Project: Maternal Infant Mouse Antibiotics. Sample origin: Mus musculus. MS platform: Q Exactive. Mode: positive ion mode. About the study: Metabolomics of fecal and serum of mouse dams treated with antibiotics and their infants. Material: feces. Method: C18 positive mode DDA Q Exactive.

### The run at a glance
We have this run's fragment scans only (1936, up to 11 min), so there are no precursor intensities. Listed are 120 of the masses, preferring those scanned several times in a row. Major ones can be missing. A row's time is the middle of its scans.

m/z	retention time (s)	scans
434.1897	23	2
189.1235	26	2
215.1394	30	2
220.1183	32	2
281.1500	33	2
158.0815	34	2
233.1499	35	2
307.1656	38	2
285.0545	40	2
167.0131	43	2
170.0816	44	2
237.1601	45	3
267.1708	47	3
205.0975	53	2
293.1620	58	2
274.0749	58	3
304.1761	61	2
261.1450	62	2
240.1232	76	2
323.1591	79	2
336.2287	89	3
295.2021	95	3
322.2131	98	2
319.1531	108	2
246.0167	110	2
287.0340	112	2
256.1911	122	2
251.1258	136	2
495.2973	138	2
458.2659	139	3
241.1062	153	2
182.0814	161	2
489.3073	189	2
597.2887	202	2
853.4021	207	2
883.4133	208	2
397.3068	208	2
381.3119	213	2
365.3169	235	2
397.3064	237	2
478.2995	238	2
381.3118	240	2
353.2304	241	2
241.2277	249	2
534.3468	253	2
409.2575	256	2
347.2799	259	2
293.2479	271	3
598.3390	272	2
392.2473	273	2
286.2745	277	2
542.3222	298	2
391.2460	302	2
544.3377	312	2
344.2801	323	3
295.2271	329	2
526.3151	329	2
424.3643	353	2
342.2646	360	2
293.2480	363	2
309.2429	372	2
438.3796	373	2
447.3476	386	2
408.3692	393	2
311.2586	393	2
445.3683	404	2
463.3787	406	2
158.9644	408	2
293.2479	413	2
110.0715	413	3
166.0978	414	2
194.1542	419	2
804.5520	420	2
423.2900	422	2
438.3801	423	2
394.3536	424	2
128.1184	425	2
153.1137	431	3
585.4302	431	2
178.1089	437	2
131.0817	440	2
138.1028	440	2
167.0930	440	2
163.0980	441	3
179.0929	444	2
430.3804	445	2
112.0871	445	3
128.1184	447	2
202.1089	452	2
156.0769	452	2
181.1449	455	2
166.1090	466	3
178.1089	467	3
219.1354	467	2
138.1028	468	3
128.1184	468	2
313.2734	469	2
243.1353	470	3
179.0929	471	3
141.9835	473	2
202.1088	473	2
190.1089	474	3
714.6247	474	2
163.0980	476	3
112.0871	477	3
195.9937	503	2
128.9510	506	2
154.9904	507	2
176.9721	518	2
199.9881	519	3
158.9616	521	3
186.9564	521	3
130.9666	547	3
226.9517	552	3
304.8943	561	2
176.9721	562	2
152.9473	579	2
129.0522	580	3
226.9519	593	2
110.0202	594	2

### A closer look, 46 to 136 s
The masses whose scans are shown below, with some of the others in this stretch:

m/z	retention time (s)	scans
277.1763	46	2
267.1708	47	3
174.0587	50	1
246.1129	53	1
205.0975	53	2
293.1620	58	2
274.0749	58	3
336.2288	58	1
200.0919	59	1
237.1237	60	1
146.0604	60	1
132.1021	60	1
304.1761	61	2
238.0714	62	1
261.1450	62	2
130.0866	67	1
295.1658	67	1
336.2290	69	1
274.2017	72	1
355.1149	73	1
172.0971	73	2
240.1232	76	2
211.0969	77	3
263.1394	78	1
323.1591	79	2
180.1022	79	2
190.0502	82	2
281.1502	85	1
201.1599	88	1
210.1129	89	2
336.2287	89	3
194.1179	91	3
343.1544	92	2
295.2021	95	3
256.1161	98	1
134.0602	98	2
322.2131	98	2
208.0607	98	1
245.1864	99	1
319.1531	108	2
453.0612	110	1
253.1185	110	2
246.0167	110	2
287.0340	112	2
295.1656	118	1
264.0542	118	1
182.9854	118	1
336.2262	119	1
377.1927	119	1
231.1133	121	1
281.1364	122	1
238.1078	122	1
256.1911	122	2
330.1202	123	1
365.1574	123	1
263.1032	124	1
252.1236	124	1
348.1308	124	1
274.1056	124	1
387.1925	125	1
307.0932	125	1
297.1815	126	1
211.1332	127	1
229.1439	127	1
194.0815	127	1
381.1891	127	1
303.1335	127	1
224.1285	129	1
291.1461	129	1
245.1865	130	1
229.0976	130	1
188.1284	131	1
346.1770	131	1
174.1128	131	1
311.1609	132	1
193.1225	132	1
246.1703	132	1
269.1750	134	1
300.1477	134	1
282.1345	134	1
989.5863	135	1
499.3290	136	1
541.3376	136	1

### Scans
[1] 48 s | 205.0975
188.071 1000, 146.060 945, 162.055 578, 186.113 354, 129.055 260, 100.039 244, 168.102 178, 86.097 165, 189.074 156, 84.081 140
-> Ion formula C11H13N2O2+; adduct and structure open. (p = 1.00).
Peak formulas, by exact mass:
- 188.071 = C11H10NO2+
- 162.055 = C9H8NO2+
- 146.060 = C9H8NO+
- 100.039 = C4H6NO2+
- 84.081 = C5H10N+

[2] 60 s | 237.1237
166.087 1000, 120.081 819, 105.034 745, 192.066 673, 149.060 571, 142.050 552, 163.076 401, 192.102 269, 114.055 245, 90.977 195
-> C12H17N2O3+; most likely C12H16N2O3 as [M+H]+. No structure assigned. (p = 0.73). Class: Carboxylic acids and derivatives.
Peak formulas, by exact mass:
- 192.102 = C11H14NO2+
- 192.066 = C10H10NO3+
- 166.087 = C9H12NO2+
- 163.076 = C10H11O2+
- 149.060 = C9H9O2+
- 142.050 = C6H8NO3+
- 120.081 = C8H10N+
- 114.055 = C5H8NO2+
- 105.034 = C7H5O+
Candidates for C12H16N2O3 [M+H]+, with the chance of each:
- Ala-phe, CC(N)C(=O)NC(Cc1ccccc1)C(=O)O 10%
- something else 90%

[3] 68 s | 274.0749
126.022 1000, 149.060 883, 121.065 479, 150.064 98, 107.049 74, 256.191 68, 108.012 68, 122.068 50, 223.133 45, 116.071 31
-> C11H16NO5S+; most likely C11H15NO5S as [M+H]+. No structure assigned. (p = 1.00).
Peak formulas, by exact mass:
- 149.060 = C9H9O2+
- 126.022 = C2H8NO3S+
- 121.065 = C8H9O+
- 108.012 = C2H6NO2S+
- 107.049 = C7H7O+
Candidates for C11H15NO5S [M+H]+, with the chance of each:
- O=C(CCc1cccc(O)c1)NCCS(=O)(=O)O (in silico) 19%
- something else 81%

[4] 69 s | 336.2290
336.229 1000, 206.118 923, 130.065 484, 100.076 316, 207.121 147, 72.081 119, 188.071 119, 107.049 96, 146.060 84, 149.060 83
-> Best ion formula, uncertain: C18H30N3O3+. (p = 0.76).
Peak formulas, by exact mass:
- 336.229 = precursor
- 206.118 = C12H16NO2+
- 149.060 = C9H9O2+
- 146.060 = C9H8NO+
- 130.065 = C9H8N+
- 107.049 = C7H7O+
- 100.076 = C5H10NO+
- 72.081 = C4H10N+
Candidates for C18H29N3O3 [M+H]+, with the chance of each:
- CC(=O)NCCCCNCCCNC(=O)CCc1ccc(O)cc1 (in silico) 12%
- CC(=O)NCCCNCCCCNC(=O)CCc1ccc(O)cc1 (in silico) 6%
- something else 82%

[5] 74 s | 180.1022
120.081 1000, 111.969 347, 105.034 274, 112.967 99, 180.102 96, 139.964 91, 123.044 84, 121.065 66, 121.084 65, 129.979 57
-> Methyl l-phenylalaninate, COC(=O)C(N)Cc1ccccc1; C10H13NO2, [M+H]+. No standard was run. (p = 0.95). Class: Carboxylic acids and derivatives.
Peak formulas, by exact mass:
- 180.102 = precursor
- 123.044 = C7H7O2+
- 121.065 = C8H9O+
- 120.081 = C8H10N+ phenylalanine immonium
- 105.034 = C7H5O+
Candidates for C10H13NO2 [M+H]+, with the chance of each:
- Methyl l-phenylalaninate, COC(=O)C(N)Cc1ccccc1 95%
- something else 5%

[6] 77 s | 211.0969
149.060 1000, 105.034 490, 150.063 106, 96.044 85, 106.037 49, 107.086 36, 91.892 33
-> C11H15O4+; most likely C11H14O4 as [M+H]+. No structure assigned. (p = 0.99). Class: Benzene and substituted derivatives.
Peak formulas, by exact mass:
- 149.060 = C9H9O2+
- 105.034 = C7H5O+
Candidates for C11H14O4 [M+H]+, with the chance of each:
- 2-(2-Hydroxyethoxy)ethyl benzoate, O=C(OCCOCCO)c1ccccc1 57%
- something else 43%

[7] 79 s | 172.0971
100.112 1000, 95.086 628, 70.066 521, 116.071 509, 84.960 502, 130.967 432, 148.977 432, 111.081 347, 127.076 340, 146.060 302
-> C8H14NO3+; most likely C8H13NO3 as [M+H]+. No structure assigned. (p = 0.85).
Peak formulas, by exact mass:
- 127.076 = C7H11O2+
- 116.071 = C5H10NO2+
- 111.081 = C7H11O+
- 100.112 = C6H14N+
- 95.086 = C7H11+
- 70.066 = C4H8N+

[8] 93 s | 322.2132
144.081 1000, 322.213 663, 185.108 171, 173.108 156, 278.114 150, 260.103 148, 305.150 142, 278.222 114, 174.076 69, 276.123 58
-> Mass differences fit CO2 to 278.222. Low-mass fragments fit 173.108 C11H13N2+, 144.081 C10H10N+. Formula candidates: C17H28N3O3+ 0.30.

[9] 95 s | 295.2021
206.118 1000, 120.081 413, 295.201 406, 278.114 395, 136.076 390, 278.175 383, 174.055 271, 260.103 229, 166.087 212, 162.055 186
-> Best ion formula, uncertain: C16H27N2O3+. (p = 0.59).
Peak formulas, by exact mass:
- 295.201 = precursor
- 278.175 = C16H24NO3+
- 206.118 = C12H16NO2+
- 166.087 = C9H12NO2+
- 162.055 = C9H8NO2+
- 136.076 = C8H10NO+
- 120.081 = C8H10N+

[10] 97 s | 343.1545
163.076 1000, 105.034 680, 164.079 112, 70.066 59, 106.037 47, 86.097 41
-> [M+H]+ of C20H22O5; probably Di(propylene glycol) dibenzoate, CC(COCC(C)OC(=O)c1ccccc1)OC(=O)c1ccccc1 or a near isomer. A better scan would help confirm this. (p = 0.84).
Peak formulas, by exact mass:
- 163.076 = C10H11O2+
- 105.034 = C7H5O+
Candidates for C20H22O5 [M+H]+, with the chance of each:
- Di(propylene glycol) dibenzoate, CC(COCC(C)OC(=O)c1ccccc1)OC(=O)c1ccccc1 43%
- 2-(2-benzoyloxypropoxy)propyl benzoate, CC(COC(=O)c1ccccc1)OCC(C)OC(=O)c1ccccc1 14%
- 3-(3-benzoyloxypropoxy)propyl benzoate, O=C(OCCCOCCCOC(=O)c1ccccc1)c1ccccc1 7%
- 2-(1-benzoyloxypropan-2-yloxy)propyl benzoate, CC(COC(=O)c1ccccc1)OC(C)COC(=O)c1ccccc1 4%
- something else 32%

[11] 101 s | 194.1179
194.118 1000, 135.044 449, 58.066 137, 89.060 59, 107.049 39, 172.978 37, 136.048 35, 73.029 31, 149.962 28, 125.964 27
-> Best ion formula, uncertain: C11H16NO2+. (p = 0.66).
Peak formulas, by exact mass:
- 194.118 = precursor
- 135.044 = C8H7O2+
- 107.049 = C7H7O+
- 73.029 = C3H5O2+
- 58.066 = C3H8N+
Candidates for C11H16NO2 [M]+, with the chance of each:
- (3-carboxyphenyl)methyl-trimethylazanium, C[N+](C)(C)Cc1cccc(C(=O)O)c1 36%
- (4-carboxyphenyl)methyl-trimethylazanium, C[N+](C)(C)Cc1ccc(C(=O)O)cc1 5%
- something else 59%

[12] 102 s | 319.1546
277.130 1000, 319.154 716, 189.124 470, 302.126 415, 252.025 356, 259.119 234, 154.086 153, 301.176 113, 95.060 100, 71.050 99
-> Low-mass fragments fit 154.086 C8H12NO2+, 95.060 C5H7N2+, 71.050 C4H7O+.

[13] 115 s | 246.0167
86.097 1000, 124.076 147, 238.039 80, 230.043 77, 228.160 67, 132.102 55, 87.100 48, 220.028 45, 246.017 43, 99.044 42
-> Unassigned.

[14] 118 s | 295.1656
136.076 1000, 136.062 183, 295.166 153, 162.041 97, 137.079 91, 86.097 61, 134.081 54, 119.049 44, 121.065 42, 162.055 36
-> C15H22N2O4, [M+H]+: H-Tyr-Ile-OH or an isomer (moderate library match). C(c1ccc(O)cc1)C(N)C(=O)NC(C(=O)O)C(C)CC Could also be H-Tyr-Leu-OH (CC(C)CC(NC(=O)C(N)Cc1ccc(O)cc1)C(=O)O).
Peak formulas, by exact mass:
- 295.166 = precursor
- 136.076 = C8H10NO+
- 121.065 = C8H9O+
- 119.049 = C8H7O+
- 86.097 = C5H12N+

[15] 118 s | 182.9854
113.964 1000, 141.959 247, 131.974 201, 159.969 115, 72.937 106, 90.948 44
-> Likely inorganic or metal-containing ion. (p = 0.80)

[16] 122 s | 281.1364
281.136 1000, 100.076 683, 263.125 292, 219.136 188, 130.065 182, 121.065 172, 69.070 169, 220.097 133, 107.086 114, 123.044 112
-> C13H22NaO5+; most likely C13H22O5 as [M+Na]+. No structure assigned. This ion alone may not settle the call. (p = 0.88).
Peak formulas, by exact mass:
- 281.136 = precursor
- 263.125 = C13H20NaO4+
- 219.136 = C12H20NaO2+
- 123.044 = C7H7O2+
- 121.065 = C8H9O+
- 107.086 = C8H11+
- 69.070 = C5H9+

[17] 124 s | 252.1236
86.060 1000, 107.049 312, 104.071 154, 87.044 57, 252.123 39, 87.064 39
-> C13H18NO4+; most likely C13H17NO4 as [M+H]+. No structure assigned. (p = 0.98). Class: Carboxylic acids and derivatives.
Peak formulas, by exact mass:
- 252.123 = precursor
- 107.049 = C7H7O+
- 104.071 = C4H10NO2+
- 87.044 = C4H7O2+
- 86.060 = C4H8NO+
Candidates for C13H17NO4 [M+H]+, with the chance of each:
- O=C(O)CCCNC(=O)CCc1ccc(O)cc1 (in silico) 21%
- something else 79%

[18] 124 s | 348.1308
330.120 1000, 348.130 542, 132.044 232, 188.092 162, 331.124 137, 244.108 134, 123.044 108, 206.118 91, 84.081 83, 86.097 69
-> Best ion formula, uncertain: C15H18N5O5+. This ion alone may not settle the call. (p = 0.69).
Peak formulas, by exact mass:
- 348.130 = precursor
- 330.120 = C15H16N5O4+
- 244.108 = C13H14N3O2+
- 206.118 = C12H16NO2+
- 188.092 = C8H14NO4+
- 132.044 = C8H6NO+
- 123.044 = C7H7O2+
- 86.097 = C5H12N+
- 84.081 = C5H10N+

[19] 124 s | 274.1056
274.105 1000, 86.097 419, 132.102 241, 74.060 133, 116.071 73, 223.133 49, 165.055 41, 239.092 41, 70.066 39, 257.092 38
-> Appears at about the same time as scan 17, and the two masses fit one molecule, C13H17NO4, as [M+H]+ there and [M+Na]+ here. So this ion is probably C13H17NNaO4+.
Peak formulas, by exact mass:
- 274.105 = precursor
- 165.055 = C9H9O3+
- 132.102 = C6H14NO2+
- 116.071 = C5H10NO2+
- 86.097 = C5H12N+
- 74.060 = C3H8NO+
- 70.066 = C4H8N+

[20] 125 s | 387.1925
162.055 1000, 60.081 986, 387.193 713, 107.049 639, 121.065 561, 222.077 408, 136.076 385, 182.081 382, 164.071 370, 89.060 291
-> C21H27N2O5+; most likely C21H27N2O5 as [M]+. No structure assigned. (p = 0.91). Class: Carboxylic acids and derivatives.
Peak formulas, by exact mass:
- 387.193 = precursor
- 222.077 = C11H12NO4+
- 182.081 = C9H12NO3+
- 164.071 = C9H10NO2+
- 162.055 = C9H8NO2+
- 136.076 = C8H10NO+
- 121.065 = C8H9O+
- 107.049 = C7H7O+
- 60.081 = C3H10N+
Candidates for C21H27N2O5 [M]+, with the chance of each:
- C[N+](C)(C)C(Cc1ccc(O)cc1)C(=O)NC(Cc1ccc(O)cc1)C(=O)O (in silico) 22%
- something else 78%

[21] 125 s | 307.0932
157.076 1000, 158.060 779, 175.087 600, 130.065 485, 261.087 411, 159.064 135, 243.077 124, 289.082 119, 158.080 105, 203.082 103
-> C14H15N2O6+; most likely C14H14N2O6 as [M+H]+. No structure assigned. (p = 0.75).
Peak formulas, by exact mass:
- 289.082 = C14H13N2O5+
- 261.087 = C13H13N2O4+
- 243.077 = C13H11N2O3+
- 203.082 = C11H11N2O2+
- 175.087 = C10H11N2O+
- 158.060 = C10H8NO+
- 157.076 = C10H9N2+
- 130.065 = C9H8N+

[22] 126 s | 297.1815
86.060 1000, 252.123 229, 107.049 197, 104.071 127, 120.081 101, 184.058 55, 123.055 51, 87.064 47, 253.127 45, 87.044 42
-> Best ion formula, uncertain: C15H25N2O4+. This ion alone may not settle the call. (p = 0.86).
Peak formulas, by exact mass:
- 252.123 = C13H18NO4+
- 123.055 = C6H7N2O+
- 120.081 = C8H10N+
- 107.049 = C7H7O+
- 104.071 = C4H10NO2+
- 87.044 = C4H7O2+
- 86.060 = C4H8NO+

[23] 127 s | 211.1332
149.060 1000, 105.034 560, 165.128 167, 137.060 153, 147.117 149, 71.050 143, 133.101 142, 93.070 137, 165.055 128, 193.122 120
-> Ion formula C12H19O3+; adduct and structure open. (p = 1.00).
Peak formulas, by exact mass:
- 193.122 = C12H17O2+
- 165.128 = C11H17O+
- 149.060 = C9H9O2+
- 147.117 = C11H15+
- 137.060 = C8H9O2+
- 133.101 = C10H13+
- 105.034 = C7H5O+
- 93.070 = C7H9+
- 71.050 = C4H7O+

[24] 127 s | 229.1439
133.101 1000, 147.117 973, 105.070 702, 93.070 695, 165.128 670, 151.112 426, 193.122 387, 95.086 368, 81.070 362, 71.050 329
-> C12H21O4+; most likely C12H20O4 as [M+H]+. No structure assigned. (p = 0.92).
Peak formulas, by exact mass:
- 193.122 = C12H17O2+
- 165.128 = C11H17O+
- 151.112 = C10H15O+
- 147.117 = C11H15+
- 133.101 = C10H13+
- 105.070 = C8H9+
- 95.086 = C7H11+
- 93.070 = C7H9+
- 81.070 = C6H9+
- 71.050 = C4H7O+

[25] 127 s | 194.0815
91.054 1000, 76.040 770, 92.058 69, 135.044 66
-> Phenylacetylglycine, O=C(O)CNC(=O)Cc1ccccc1; C10H11NO3, [M+H]+. No standard was run. (p = 0.93). Class: Carboxylic acids and derivatives.
Peak formulas, by exact mass:
- 135.044 = C8H7O2+
- 91.054 = C7H7+ benzyl/tropylium
- 76.040 = C2H6NO2+
Candidates for C10H11NO3 [M+H]+, with the chance of each:
- Phenylacetylglycine, O=C(O)CNC(=O)Cc1ccccc1 93%
- something else 7%

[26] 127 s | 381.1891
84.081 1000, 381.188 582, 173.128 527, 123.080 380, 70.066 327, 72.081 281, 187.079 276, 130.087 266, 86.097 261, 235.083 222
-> Low-mass fragments fit 173.128 C8H17N2O2+, 130.087 C6H12NO2+, 123.080 C8H11O+, 86.097 C5H12N+, 84.081 C5H10N+, 72.081 C4H10N+, 70.066 C4H8N+. Possible markers: 86.097 (leucine or isoleucine immonium), 84.081 (lysine or pipecolate immonium), 70.066 (proline immonium). Formula candidates: C16H25N6O5+ 0.12.

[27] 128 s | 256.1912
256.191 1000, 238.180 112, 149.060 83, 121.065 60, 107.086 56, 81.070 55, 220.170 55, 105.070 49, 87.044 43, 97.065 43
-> Ion formula C14H26NO3+; adduct and structure open. (p = 0.95).
Peak formulas, by exact mass:
- 256.191 = precursor
- 238.180 = C14H24NO2+
- 220.170 = C14H22NO+
- 121.065 = C8H9O+
- 107.086 = C8H11+
- 105.070 = C8H9+
- 97.065 = C6H9O+
- 87.044 = C4H7O2+
- 81.070 = C6H9+

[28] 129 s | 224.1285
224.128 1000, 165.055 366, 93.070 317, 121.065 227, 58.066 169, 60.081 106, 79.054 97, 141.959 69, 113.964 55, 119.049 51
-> Ion formula C12H18NO3+; adduct and structure open. (p = 1.00).
Peak formulas, by exact mass:
- 224.128 = precursor
- 165.055 = C9H9O3+
- 121.065 = C8H9O+
- 119.049 = C8H7O+
- 93.070 = C7H9+
- 79.054 = C6H7+
- 60.081 = C3H10N+
- 58.066 = C3H8N+

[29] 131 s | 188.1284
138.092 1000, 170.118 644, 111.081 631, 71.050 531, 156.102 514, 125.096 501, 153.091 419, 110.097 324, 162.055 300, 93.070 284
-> Ion formula C9H18NO3+; adduct and structure open. (p = 0.96).
Peak formulas, by exact mass:
- 170.118 = C9H16NO2+
- 156.102 = C8H14NO2+
- 153.091 = C9H13O2+
- 138.092 = C8H12NO+
- 125.096 = C8H13O+
- 111.081 = C7H11O+
- 110.097 = C7H12N+
- 93.070 = C7H9+
- 71.050 = C4H7O+

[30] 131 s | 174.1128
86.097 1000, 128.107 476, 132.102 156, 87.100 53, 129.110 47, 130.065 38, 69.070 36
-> Level 2: N-acetyl-l-leucine | C8H15NO3 | [M+H]+ | CC(=O)NC(CC(C)C)C(=O)O Alternative with the same formula: N-Acetyl-D-allo-isoleucine (CCC(C)C(NC(C)=O)C(=O)O). Belongs to Organic acids and derivatives > Carboxylic acids and derivatives.
Peak formulas, by exact mass:
- 132.102 = C6H14NO2+
- 128.107 = C7H14NO+
- 86.097 = C5H12N+

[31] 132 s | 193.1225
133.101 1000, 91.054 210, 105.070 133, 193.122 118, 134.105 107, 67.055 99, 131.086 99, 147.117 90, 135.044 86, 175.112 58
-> Ion formula C12H17O2+; adduct and structure open. (p = 1.00).
Peak formulas, by exact mass:
- 193.122 = precursor
- 175.112 = C12H15O+
- 147.117 = C11H15+
- 135.044 = C8H7O2+
- 133.101 = C10H13+
- 131.086 = C10H11+
- 105.070 = C8H9+
- 91.054 = C7H7+
- 67.055 = C5H7+

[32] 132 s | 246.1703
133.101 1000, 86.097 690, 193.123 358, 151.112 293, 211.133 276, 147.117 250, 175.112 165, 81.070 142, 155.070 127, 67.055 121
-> Ion formula C12H24NO4+; adduct and structure open. (p = 1.00).
Peak formulas, by exact mass:
- 211.133 = C12H19O3+
- 193.123 = C12H17O2+
- 175.112 = C12H15O+
- 151.112 = C10H15O+
- 147.117 = C11H15+
- 133.101 = C10H13+
- 81.070 = C6H9+
- 67.055 = C5H7+

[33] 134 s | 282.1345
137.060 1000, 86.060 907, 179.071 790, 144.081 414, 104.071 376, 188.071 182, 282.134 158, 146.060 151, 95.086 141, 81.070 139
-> C14H20NO5+; most likely C14H19NO5 as [M+H]+. No structure assigned. (p = 0.92).
Peak formulas, by exact mass:
- 282.134 = precursor
- 188.071 = C11H10NO2+
- 179.071 = C10H11O3+
- 146.060 = C9H8NO+
- 144.081 = C10H10N+
- 137.060 = C8H9O2+
- 104.071 = C4H10NO2+
- 95.086 = C7H11+
- 86.060 = C4H8NO+
- 81.070 = C6H9+
Candidates for C14H19NO5 [M+H]+, with the chance of each:
- COc1cc(CCC(=O)NCCCC(=O)O)ccc1O 48%
- something else 52%

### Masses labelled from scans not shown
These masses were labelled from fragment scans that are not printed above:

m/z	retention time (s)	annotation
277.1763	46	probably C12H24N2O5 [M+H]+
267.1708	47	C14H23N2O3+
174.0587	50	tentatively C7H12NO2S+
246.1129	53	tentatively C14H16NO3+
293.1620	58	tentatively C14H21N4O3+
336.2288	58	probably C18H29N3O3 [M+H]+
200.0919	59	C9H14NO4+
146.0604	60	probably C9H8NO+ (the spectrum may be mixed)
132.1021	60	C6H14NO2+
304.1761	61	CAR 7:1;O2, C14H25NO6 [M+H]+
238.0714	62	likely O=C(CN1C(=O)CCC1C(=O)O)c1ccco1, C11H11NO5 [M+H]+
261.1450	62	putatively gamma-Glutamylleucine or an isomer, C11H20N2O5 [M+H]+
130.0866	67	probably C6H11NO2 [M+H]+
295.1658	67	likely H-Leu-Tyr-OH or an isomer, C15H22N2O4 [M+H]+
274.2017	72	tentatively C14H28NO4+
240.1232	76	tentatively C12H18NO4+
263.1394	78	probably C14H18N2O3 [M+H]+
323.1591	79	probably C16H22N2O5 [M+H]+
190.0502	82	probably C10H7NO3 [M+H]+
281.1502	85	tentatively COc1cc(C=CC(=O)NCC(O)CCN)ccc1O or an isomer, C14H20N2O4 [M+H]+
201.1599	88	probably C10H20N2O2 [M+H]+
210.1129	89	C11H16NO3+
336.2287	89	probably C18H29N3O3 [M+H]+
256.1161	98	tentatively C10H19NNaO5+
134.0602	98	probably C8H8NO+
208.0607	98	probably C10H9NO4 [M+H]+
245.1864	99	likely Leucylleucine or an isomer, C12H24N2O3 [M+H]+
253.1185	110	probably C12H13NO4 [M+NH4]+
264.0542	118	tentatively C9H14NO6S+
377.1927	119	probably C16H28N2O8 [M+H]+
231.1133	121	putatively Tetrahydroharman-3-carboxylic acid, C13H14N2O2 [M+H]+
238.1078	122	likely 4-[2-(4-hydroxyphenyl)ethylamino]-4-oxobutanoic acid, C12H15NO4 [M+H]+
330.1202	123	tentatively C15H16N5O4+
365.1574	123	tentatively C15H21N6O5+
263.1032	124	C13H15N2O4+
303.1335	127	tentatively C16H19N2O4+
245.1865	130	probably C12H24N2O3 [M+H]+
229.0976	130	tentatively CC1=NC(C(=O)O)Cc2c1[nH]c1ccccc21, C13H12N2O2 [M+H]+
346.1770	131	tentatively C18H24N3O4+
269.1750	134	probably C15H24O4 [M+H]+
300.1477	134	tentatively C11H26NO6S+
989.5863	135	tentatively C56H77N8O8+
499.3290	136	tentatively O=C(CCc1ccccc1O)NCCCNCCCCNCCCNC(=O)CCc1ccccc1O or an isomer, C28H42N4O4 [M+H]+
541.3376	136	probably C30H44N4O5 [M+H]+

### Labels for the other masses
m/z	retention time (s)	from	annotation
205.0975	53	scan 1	C11H13N2O2+
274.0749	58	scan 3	probably C11H15NO5S [M+H]+
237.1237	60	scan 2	probably C12H16N2O3 [M+H]+
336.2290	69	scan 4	tentatively C18H30N3O3+
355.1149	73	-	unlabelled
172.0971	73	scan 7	probably C8H13NO3 [M+H]+
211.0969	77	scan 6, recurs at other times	probably C11H14O4 [M+H]+ (perhaps background, or a peak's tail)
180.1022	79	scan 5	Methyl l-phenylalaninate, C10H13NO2 [M+H]+
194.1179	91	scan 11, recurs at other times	tentatively C11H16NO2+ (perhaps background, or a peak's tail)
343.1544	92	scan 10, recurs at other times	likely Di(propylene glycol) dibenzoate or an isomer, C20H22O5 [M+H]+, usually a lab contaminant (perhaps background, or a peak's tail)
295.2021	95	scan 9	tentatively C16H27N2O3+
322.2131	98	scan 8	unlabelled
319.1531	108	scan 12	unlabelled
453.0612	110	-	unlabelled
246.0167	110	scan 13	unlabelled
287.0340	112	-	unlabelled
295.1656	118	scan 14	tentatively H-Tyr-Ile-OH or an isomer, C15H22N2O4 [M+H]+
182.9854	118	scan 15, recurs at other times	probably an inorganic or metal-containing ion (perhaps background, or a peak's tail)
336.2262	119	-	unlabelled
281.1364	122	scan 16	probably C13H22O5 [M+Na]+
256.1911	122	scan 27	C14H26NO3+
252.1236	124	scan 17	probably C13H17NO4 [M+H]+
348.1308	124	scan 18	tentatively C15H18N5O5+
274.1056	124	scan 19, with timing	probably [M+Na]+ of the molecule that gives 252.1236 (C13H17NO4)
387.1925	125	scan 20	probably C21H27N2O5 [M]+
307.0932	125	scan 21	probably C14H14N2O6 [M+H]+
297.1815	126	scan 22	tentatively C15H25N2O4+
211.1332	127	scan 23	C12H19O3+
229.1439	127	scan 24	probably C12H20O4 [M+H]+
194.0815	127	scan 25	Phenylacetylglycine, C10H11NO3 [M+H]+
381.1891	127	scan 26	unlabelled
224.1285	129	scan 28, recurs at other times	C12H18NO3+ (perhaps background, or a peak's tail)
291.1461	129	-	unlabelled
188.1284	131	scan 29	C9H18NO3+
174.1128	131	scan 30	putatively N-acetyl-l-leucine or an isomer, C8H15NO3 [M+H]+
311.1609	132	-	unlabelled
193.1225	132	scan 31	C12H17O2+
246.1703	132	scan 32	C12H24NO4+
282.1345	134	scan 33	probably C14H19NO5 [M+H]+

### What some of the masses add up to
- At 124 s, 2 masses probably come from one molecule, C13H17NO4: 252.1236 [M+H]+ and 274.1056 [M+Na]+.